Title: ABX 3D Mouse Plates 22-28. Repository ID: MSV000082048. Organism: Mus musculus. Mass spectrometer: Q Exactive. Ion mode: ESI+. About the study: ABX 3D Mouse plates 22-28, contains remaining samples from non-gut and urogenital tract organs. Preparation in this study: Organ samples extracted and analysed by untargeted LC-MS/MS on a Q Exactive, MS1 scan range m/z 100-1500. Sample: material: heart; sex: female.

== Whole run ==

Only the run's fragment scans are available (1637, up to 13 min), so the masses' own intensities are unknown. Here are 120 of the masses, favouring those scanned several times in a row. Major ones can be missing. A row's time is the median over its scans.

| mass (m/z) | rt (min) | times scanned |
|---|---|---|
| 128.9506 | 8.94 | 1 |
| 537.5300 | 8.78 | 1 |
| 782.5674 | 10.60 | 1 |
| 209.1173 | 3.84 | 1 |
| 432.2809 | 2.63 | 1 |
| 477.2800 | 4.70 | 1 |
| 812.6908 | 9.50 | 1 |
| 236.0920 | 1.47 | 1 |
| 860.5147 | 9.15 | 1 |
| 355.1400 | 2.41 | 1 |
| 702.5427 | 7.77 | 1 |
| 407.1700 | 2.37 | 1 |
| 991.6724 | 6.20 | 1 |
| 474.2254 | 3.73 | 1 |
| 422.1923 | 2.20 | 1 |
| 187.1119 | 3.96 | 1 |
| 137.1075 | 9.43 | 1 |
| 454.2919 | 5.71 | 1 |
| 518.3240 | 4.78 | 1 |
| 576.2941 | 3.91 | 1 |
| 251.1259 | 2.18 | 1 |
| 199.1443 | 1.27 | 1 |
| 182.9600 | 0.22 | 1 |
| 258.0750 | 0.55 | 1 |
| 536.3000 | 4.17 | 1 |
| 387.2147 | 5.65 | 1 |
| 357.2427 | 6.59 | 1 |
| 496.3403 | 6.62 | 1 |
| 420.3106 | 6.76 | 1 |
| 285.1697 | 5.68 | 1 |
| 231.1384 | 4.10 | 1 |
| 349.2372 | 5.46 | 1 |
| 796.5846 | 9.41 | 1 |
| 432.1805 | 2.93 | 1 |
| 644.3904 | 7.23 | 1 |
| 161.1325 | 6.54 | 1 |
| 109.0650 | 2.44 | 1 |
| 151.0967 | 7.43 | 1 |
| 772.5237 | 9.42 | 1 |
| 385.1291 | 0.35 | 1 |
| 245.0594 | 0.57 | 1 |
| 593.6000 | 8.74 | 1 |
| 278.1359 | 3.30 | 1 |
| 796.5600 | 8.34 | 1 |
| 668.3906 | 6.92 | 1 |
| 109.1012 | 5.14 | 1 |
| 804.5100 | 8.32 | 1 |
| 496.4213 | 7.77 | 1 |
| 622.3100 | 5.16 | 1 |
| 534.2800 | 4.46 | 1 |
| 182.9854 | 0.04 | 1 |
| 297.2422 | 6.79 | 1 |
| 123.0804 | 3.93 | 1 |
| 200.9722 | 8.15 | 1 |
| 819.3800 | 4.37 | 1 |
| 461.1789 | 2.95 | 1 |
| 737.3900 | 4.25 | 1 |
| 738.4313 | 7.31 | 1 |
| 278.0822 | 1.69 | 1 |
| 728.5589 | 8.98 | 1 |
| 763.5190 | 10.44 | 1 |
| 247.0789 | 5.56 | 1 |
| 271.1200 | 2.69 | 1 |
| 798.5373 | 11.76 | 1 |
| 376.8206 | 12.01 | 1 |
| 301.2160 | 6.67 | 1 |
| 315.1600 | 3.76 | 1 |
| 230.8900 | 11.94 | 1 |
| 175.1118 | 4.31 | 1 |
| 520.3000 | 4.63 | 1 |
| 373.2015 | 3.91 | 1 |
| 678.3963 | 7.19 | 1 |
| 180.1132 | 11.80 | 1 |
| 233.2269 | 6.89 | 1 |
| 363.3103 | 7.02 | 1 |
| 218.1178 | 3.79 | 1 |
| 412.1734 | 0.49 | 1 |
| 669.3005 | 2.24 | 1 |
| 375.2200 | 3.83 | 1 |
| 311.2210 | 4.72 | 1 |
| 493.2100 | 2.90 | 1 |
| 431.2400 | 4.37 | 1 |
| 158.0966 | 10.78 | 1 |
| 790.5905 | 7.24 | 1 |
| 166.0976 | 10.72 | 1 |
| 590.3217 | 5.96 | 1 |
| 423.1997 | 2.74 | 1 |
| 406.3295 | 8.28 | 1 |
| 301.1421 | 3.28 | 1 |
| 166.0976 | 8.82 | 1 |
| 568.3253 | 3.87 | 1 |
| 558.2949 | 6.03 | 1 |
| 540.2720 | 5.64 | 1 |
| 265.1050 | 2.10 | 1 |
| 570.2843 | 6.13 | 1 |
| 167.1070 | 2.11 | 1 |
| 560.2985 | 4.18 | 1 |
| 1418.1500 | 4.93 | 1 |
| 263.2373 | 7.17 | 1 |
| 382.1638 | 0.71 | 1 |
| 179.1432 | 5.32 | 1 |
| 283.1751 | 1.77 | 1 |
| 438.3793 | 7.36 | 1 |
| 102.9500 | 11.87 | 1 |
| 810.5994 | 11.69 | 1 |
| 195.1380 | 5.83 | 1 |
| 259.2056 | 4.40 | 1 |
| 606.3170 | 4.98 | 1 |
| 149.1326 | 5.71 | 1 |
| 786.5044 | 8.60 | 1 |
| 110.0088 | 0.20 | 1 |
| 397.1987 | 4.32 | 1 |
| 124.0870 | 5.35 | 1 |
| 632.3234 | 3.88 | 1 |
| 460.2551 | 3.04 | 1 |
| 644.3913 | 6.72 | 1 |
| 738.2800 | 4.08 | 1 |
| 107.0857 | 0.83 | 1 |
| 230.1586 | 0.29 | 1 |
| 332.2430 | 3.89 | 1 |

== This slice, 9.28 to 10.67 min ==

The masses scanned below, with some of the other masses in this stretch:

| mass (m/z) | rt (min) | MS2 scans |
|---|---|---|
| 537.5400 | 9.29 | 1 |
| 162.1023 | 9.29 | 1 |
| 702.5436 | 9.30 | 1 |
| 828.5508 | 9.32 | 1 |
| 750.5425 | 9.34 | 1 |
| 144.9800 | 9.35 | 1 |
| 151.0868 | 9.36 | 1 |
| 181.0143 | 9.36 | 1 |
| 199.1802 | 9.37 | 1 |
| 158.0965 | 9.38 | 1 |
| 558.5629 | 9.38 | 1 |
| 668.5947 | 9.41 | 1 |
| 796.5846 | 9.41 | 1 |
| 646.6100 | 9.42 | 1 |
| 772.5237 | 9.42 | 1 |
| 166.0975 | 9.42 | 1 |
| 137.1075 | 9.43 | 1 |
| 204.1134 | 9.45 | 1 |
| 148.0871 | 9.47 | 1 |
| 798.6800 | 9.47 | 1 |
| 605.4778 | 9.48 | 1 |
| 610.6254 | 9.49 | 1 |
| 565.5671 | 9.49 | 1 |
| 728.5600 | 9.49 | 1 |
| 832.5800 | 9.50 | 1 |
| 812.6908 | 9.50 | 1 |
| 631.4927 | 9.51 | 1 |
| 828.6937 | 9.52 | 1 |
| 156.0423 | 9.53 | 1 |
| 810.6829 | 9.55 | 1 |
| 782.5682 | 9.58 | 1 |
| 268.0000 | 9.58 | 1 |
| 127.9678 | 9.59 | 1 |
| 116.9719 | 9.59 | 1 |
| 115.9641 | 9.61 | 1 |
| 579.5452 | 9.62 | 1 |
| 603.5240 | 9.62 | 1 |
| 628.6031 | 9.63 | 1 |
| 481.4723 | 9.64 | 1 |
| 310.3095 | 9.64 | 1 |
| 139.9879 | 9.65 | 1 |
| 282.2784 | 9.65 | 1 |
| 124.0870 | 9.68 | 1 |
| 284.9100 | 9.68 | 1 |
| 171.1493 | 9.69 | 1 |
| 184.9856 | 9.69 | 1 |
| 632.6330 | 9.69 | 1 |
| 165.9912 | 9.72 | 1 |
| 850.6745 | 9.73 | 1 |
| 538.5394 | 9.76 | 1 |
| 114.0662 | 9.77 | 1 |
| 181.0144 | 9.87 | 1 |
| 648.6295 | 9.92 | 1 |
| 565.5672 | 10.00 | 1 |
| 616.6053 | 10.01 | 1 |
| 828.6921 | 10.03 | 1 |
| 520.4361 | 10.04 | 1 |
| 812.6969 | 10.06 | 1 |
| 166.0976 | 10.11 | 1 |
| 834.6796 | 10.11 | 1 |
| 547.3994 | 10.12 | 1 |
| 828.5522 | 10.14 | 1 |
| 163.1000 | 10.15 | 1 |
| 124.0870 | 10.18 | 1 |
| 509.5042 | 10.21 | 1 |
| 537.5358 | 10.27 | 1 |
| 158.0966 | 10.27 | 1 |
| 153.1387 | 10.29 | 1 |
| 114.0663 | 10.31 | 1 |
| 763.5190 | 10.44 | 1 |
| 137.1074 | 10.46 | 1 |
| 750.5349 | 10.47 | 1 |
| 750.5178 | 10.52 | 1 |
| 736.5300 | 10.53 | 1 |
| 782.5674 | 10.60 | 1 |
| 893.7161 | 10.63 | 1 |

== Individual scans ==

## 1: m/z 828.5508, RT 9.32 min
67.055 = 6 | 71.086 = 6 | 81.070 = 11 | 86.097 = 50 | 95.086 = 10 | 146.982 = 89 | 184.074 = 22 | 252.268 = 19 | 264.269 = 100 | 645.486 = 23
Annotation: Best ion formula, uncertain: C46H80NNaO8P+.
Peaks: 264.269 = C18H34N+ | 252.268 = C17H34N+ | 146.982 = C2H5NaO4P+ | 95.086 = C7H11+ | 86.097 = C5H12N+ | 81.070 = C6H9+ | 71.086 = C5H11+ | 67.055 = C5H7+

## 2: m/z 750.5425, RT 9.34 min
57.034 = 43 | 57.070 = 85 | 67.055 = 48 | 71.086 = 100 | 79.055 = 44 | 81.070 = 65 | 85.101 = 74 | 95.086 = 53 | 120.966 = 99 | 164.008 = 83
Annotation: Ion formula C43H77NO7P+; adduct and structure open.
Peaks: 95.086 = C7H11+ | 85.101 = C6H13+ | 81.070 = C6H9+ | 79.055 = C6H7+ | 71.086 = C5H11+ | 67.055 = C5H7+ | 57.070 = C4H9+ | 57.034 = C3H5O+

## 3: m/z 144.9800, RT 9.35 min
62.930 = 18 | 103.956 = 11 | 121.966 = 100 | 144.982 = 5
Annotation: Likely inorganic or metal-containing ion. This scan alone may not settle the call.

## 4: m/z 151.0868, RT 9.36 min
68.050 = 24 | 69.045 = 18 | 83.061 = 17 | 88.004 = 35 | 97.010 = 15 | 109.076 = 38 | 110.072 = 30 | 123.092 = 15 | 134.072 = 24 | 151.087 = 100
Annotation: Likely formula C8H10N2O ([M+H]+, ion C8H11N2O+).
Ranked candidates for C8H10N2O [M+H]+: 4`-Aminoacetanilide, CC(=O)Nc1ccc(N)cc1 0.14 | 3-Aminoacetanilide, CC(=O)Nc1cccc(N)c1 0.04 | 2-Acetyl-3,5-dimethylpyrazine, CC(=O)c1ncc(C)nc1C 0.04 | not listed 0.78
Peaks: 151.087 = C8H11N2O+ precursor | 123.092 = C7H11N2+ loss of CO | 109.076 = C6H9N2+ loss of C2H2O | 83.061 = C4H7N2+ loss of C4H4O | 69.045 = C3H5N2+ loss of C5H6O | 68.050 = C4H6N+ loss of C4H5NO

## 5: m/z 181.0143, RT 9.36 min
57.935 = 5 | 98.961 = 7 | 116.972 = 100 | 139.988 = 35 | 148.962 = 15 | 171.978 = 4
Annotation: Likely inorganic or metal-containing ion.

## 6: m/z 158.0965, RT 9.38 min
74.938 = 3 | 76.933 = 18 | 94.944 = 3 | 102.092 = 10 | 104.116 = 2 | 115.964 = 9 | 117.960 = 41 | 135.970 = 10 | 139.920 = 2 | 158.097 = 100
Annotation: Likely inorganic or metal-containing ion.

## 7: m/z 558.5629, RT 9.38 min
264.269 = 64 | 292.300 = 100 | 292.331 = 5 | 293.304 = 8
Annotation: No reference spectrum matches. Formula candidates: C38H72NO+ 0.52. Under C38H72NO+: fragment formulas: 292.300 C20H38N+, 264.269 C18H34N+.

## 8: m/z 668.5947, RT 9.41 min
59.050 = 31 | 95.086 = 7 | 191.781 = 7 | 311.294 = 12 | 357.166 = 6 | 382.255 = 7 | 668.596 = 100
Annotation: Lipid Cer 42:3;O2 (C42H79NO3, [M+Na]+); chains and positions are not fixed. This ion alone may not settle the call.
Peaks: 668.596 = C42H79NNaO3+ precursor | 311.294 = C20H39O2+ | 95.086 = C7H11+ | 59.050 = C3H7O+

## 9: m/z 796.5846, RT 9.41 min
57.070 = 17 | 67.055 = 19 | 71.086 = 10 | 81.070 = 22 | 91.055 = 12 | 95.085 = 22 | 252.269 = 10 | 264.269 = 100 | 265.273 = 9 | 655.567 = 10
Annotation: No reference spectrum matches. No formula scored well. Fragments with one fitting formula: 95.085 C7H11+, 91.055 C7H7+, 81.070 C6H9+, 71.086 C5H11+, 67.055 C5H7+, 57.070 C4H9+.

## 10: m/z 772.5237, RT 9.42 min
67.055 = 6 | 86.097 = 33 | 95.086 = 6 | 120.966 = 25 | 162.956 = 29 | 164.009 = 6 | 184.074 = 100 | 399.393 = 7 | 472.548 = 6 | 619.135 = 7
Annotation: Best ion formula, uncertain: C43H76NNaO7P+. Likely class: Glycerophospholipids. This ion alone may not settle the call.
Peaks: 164.009 = C2H8NNaO4P+ | 95.086 = C7H11+ | 86.097 = C5H12N+ | 67.055 = C5H7+

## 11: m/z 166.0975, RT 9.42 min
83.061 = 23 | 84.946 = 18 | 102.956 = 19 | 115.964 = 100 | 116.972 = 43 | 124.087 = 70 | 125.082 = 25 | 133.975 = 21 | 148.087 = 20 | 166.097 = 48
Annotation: Ion formula C8H12N3O+; adduct and structure open. This scan alone may not settle the call. Much of the strong signal is not assigned to this ion.

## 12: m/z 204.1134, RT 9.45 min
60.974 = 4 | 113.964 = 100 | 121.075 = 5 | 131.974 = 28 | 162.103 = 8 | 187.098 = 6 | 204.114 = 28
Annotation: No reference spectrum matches. No formula scored well. Fragments with one fitting formula: 162.103 C9H12N3+, 121.075 C7H9N2+.

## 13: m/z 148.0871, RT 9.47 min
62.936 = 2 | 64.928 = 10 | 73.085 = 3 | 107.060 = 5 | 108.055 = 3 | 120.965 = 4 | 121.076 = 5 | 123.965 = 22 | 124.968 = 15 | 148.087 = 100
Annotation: Best ion formula, uncertain: C8H10N3+.

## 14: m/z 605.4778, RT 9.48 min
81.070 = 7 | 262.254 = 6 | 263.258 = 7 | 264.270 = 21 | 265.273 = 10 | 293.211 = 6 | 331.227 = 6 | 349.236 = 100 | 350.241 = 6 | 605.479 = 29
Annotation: Best ion formula, uncertain: C37H65O6+.

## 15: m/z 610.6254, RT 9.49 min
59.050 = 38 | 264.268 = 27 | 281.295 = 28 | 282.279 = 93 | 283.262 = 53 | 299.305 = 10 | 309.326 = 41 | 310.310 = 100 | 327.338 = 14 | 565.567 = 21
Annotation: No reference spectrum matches. Formula candidates: C38H80N3O2+ 0.80. The first would be C38H79N3O2 as [M+H]+. Under C38H80N3O2+: peaks explained: 565.567 C36H73N2O2+, 327.338 C20H43N2O+, 310.310 C20H40NO+, 309.326 C20H41N2+, 299.305 C18H39N2O+, 282.279 C18H36NO+, 281.295 C18H37N2+, 264.268 C18H34N+, 59.050 C3H7O+. Losses from the precursor: C2H7N to 565.567.

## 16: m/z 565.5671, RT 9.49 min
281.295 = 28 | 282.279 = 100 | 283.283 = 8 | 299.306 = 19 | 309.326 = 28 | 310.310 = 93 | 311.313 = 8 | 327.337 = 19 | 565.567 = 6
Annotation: Likely N-[2-(hexadecanoylamino)ethyl]octadecanamide, CCCCCCCCCCCCCCCCCC(=O)NCCNC(=O)CCCCCCCCCCCCCCC or a close isomer (C36H72N2O2, [M+H]+).
Peaks: 565.567 = C36H73N2O2+ precursor | 327.337 = C20H43N2O+ | 310.310 = C20H40NO+ | 309.326 = C20H41N2+ | 299.306 = C18H39N2O+ | 282.279 = C18H36NO+ | 281.295 = C18H37N2+

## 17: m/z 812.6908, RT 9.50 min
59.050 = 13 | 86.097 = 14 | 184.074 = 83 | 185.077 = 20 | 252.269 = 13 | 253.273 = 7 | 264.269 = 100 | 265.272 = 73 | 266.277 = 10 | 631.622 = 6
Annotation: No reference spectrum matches. No formula scored well. Fragments with one fitting formula: 86.097 C5H12N+, 59.050 C3H7O+.

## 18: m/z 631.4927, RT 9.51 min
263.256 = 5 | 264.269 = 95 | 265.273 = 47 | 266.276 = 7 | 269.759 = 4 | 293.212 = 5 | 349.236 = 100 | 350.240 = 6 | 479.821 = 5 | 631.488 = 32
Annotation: Best ion formula, uncertain: C39H67O6+. This ion alone may not settle the call. Much of the strong signal is not assigned to this ion.

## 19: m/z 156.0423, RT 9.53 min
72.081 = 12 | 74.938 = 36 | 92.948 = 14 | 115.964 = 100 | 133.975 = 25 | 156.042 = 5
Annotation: Likely inorganic or metal-containing ion.

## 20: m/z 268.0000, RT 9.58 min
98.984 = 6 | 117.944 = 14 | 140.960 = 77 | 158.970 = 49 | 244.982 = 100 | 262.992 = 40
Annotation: Likely inorganic or metal-containing ion.

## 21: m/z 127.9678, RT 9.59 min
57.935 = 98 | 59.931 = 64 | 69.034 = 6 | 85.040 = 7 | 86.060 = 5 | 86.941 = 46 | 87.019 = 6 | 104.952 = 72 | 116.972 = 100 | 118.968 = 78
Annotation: Likely inorganic or metal-containing ion.

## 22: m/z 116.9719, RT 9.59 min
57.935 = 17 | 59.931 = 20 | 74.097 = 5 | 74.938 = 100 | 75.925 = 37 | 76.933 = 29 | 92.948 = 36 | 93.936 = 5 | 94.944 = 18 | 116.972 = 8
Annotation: Likely inorganic or metal-containing ion.

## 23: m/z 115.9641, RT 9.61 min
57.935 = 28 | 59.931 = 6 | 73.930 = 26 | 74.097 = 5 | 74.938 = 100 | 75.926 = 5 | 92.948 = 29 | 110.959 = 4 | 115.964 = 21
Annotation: Likely inorganic or metal-containing ion.

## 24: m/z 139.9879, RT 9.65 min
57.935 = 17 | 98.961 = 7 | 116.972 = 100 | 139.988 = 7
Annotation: Likely inorganic or metal-containing ion.

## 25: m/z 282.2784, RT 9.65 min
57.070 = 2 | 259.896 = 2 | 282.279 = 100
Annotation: Best ion formula, uncertain: C18H36NO+. This scan alone may not settle the call.

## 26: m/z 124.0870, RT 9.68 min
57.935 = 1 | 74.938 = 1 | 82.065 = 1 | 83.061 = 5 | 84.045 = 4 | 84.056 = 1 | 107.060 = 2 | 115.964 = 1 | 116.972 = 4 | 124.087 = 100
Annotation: Ion formula C6H10N3+; adduct and structure open.

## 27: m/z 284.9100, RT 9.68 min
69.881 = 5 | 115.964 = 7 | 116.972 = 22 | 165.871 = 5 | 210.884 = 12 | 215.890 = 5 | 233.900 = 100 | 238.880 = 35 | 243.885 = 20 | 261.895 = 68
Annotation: Likely inorganic or metal-containing ion.

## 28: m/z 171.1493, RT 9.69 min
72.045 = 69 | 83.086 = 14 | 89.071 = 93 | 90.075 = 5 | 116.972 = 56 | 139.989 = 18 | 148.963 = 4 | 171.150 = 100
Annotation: Tentatively 3-Cyclohexyl-1,1-dimethylurea, CN(C)C(=O)NC1CCCCC1 (C9H18N2O, [M+H]+).
Ranked candidates for C9H18N2O [M+H]+: 3-Cyclohexyl-1,1-dimethylurea, CN(C)C(=O)NC1CCCCC1 0.56 | not listed 0.44
Peaks: 171.150 = C9H19N2O+ precursor | 89.071 = C3H9N2O+ loss of C6H10 | 83.086 = C6H11+ loss of C3H8N2O | 72.045 = C3H6NO+ loss of C6H13N

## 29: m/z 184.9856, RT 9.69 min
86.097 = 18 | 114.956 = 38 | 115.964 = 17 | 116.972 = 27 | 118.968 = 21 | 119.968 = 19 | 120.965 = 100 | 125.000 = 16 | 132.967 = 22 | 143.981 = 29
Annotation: Likely inorganic or metal-containing ion.

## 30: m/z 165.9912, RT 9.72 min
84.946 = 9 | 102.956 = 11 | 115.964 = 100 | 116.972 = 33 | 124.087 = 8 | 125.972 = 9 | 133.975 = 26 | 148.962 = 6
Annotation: Likely inorganic or metal-containing ion.

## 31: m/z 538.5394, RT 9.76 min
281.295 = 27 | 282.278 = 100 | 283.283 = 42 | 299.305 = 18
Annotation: Ion formula C34H69N2O2+; adduct and structure open. The selected precursor is its M+1 isotope peak.

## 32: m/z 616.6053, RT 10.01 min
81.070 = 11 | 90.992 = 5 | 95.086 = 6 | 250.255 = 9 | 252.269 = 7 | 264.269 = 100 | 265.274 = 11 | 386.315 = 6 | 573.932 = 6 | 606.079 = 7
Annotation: The fragments point to ceramide: Cer 18:1;O2/23:1, C41H79NO3, [M+H-H2O]+.
Peaks: 264.269 = C18H34N+ | 252.269 = C17H34N+ | 95.086 = C7H11+ | 81.070 = C6H9+

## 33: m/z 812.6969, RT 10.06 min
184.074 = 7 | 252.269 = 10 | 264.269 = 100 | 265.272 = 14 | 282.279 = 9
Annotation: The fragments point to hexosylceramide: HexCer 18:1;O2/24:0, C48H93NO8, [M+H]+.
Peaks: 282.279 = C18H36NO+ | 264.269 = C18H34N+ | 252.269 = C17H34N+

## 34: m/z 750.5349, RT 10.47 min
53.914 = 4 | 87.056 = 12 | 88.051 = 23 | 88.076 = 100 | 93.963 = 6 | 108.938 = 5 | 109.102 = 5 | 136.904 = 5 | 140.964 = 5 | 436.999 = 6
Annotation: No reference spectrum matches. No formula scored well. Fragments with one fitting formula: 88.076 C4H10NO+, 87.056 C3H7N2O+.

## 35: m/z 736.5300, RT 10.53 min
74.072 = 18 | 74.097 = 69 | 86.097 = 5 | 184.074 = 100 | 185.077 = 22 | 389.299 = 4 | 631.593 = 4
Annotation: [M+H]+ of PC O-34:6, C42H74NO7P (rule-based lipid annotation).
Peaks: 184.074 = C5H15NO4P+ | 86.097 = C5H12N+ | 74.097 = C4H12N+

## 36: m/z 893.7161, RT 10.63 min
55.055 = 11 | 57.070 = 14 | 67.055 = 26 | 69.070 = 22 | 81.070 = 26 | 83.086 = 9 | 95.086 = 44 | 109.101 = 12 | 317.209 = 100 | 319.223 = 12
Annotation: Best ion formula, uncertain: C55H98NaO7+.
Peaks: 317.209 = C18H30NaO3+ | 109.101 = C8H13+ | 95.086 = C7H11+ | 83.086 = C6H11+ | 81.070 = C6H9+ | 69.070 = C5H9+ | 67.055 = C5H7+ | 57.070 = C4H9+ | 55.055 = C4H7+

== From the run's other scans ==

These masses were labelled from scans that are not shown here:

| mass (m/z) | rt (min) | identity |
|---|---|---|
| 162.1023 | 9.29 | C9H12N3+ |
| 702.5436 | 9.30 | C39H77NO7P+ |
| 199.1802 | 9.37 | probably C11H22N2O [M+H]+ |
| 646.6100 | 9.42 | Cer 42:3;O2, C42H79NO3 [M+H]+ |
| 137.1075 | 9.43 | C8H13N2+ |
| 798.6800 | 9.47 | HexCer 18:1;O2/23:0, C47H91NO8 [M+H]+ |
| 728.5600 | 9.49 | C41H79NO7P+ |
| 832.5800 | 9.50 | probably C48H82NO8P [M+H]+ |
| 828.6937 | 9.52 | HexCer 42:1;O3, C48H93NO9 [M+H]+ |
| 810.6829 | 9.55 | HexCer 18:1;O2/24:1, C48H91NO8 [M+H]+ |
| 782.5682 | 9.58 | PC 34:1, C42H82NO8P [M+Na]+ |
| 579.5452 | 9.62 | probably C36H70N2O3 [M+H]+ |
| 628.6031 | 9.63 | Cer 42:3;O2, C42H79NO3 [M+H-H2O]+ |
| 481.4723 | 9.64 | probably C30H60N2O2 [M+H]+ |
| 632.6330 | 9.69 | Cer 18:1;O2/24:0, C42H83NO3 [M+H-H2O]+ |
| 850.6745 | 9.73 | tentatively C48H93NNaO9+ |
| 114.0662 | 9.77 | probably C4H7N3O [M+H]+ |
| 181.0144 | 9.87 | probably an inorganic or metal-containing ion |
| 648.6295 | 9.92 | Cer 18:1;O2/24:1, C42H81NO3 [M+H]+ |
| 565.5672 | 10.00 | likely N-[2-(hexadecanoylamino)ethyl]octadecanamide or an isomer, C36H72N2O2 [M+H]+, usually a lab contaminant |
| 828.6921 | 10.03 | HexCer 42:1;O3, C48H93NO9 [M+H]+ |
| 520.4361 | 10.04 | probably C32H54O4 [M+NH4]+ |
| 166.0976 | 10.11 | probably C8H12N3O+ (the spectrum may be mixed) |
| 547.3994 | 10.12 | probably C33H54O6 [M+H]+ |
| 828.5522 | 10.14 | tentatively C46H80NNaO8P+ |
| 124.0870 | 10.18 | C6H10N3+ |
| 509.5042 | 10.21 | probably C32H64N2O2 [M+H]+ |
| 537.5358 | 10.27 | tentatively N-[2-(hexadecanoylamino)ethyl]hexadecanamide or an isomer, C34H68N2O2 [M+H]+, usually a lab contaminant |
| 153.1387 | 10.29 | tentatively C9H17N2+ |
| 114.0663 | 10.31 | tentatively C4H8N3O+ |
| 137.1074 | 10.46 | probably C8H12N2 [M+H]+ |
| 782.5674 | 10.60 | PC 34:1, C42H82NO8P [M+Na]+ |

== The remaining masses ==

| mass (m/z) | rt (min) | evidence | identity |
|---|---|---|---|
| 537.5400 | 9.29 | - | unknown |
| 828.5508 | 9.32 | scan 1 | tentatively C46H80NNaO8P+ |
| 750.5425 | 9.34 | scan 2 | C43H77NO7P+ |
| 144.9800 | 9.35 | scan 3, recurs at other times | probably an inorganic or metal-containing ion (perhaps background, or a peak's tail) |
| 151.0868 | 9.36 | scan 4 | probably C8H10N2O [M+H]+ |
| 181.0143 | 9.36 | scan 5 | probably an inorganic or metal-containing ion |
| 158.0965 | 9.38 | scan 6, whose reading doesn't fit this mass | unknown |
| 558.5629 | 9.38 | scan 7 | unknown |
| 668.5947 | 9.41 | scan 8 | likely Cer 42:3;O2, C42H79NO3 [M+Na]+ |
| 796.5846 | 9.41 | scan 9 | unknown |
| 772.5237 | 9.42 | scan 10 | tentatively C43H76NNaO7P+ |
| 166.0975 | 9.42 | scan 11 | probably C8H12N3O+ (the spectrum may be mixed) |
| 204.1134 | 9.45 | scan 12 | unknown |
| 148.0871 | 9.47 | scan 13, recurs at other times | tentatively C8H10N3+ (perhaps background, or a peak's tail) |
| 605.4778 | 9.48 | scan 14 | tentatively C37H65O6+ |
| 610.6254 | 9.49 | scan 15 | unknown |
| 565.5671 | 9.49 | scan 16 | likely N-[2-(hexadecanoylamino)ethyl]octadecanamide or an isomer, C36H72N2O2 [M+H]+, usually a lab contaminant |
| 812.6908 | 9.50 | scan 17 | unknown |
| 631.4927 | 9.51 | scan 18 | tentatively C39H67O6+ (the spectrum may be mixed) |
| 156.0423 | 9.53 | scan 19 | probably an inorganic or metal-containing ion |
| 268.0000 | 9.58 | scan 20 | probably an inorganic or metal-containing ion |
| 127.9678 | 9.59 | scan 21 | probably an inorganic or metal-containing ion |
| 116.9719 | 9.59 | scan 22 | probably an inorganic or metal-containing ion |
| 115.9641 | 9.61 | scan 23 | probably an inorganic or metal-containing ion |
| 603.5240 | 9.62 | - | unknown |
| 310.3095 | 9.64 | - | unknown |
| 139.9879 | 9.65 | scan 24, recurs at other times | probably an inorganic or metal-containing ion (perhaps background, or a peak's tail) |
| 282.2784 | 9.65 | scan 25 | tentatively C18H36NO+ |
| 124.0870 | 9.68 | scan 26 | probably C6H10N3+ |
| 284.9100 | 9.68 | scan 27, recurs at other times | probably an inorganic or metal-containing ion (perhaps background, or a peak's tail) |
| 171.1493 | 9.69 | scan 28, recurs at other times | tentatively 3-Cyclohexyl-1,1-dimethylurea, C9H18N2O [M+H]+ (perhaps background, or a peak's tail) |
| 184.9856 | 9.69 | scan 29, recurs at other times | probably an inorganic or metal-containing ion (perhaps background, or a peak's tail) |
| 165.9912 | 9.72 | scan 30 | probably an inorganic or metal-containing ion |
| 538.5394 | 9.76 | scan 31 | perhaps an isotope peak of C34H69N2O2+ |
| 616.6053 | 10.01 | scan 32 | Cer 18:1;O2/23:1, C41H79NO3 [M+H-H2O]+ |
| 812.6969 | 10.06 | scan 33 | HexCer 18:1;O2/24:0, C48H93NO8 [M+H]+ |
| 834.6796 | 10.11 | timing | probably [M+Na]+ of the molecule that gives 812.6969 (HexCer 18:1;O2/24:0) |
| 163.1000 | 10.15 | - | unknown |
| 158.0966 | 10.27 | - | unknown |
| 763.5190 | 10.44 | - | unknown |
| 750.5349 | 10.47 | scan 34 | unknown |
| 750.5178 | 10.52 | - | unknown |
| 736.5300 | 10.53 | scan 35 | PC O-34:6, C42H74NO7P [M+H]+ |
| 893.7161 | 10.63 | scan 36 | tentatively C55H98NaO7+ |

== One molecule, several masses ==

- At 10.06 min, 2 masses probably come from one molecule, HexCer 18:1;O2/24:0 (C48H93NO8): 812.6969 [M+H]+ and 834.6796 [M+Na]+.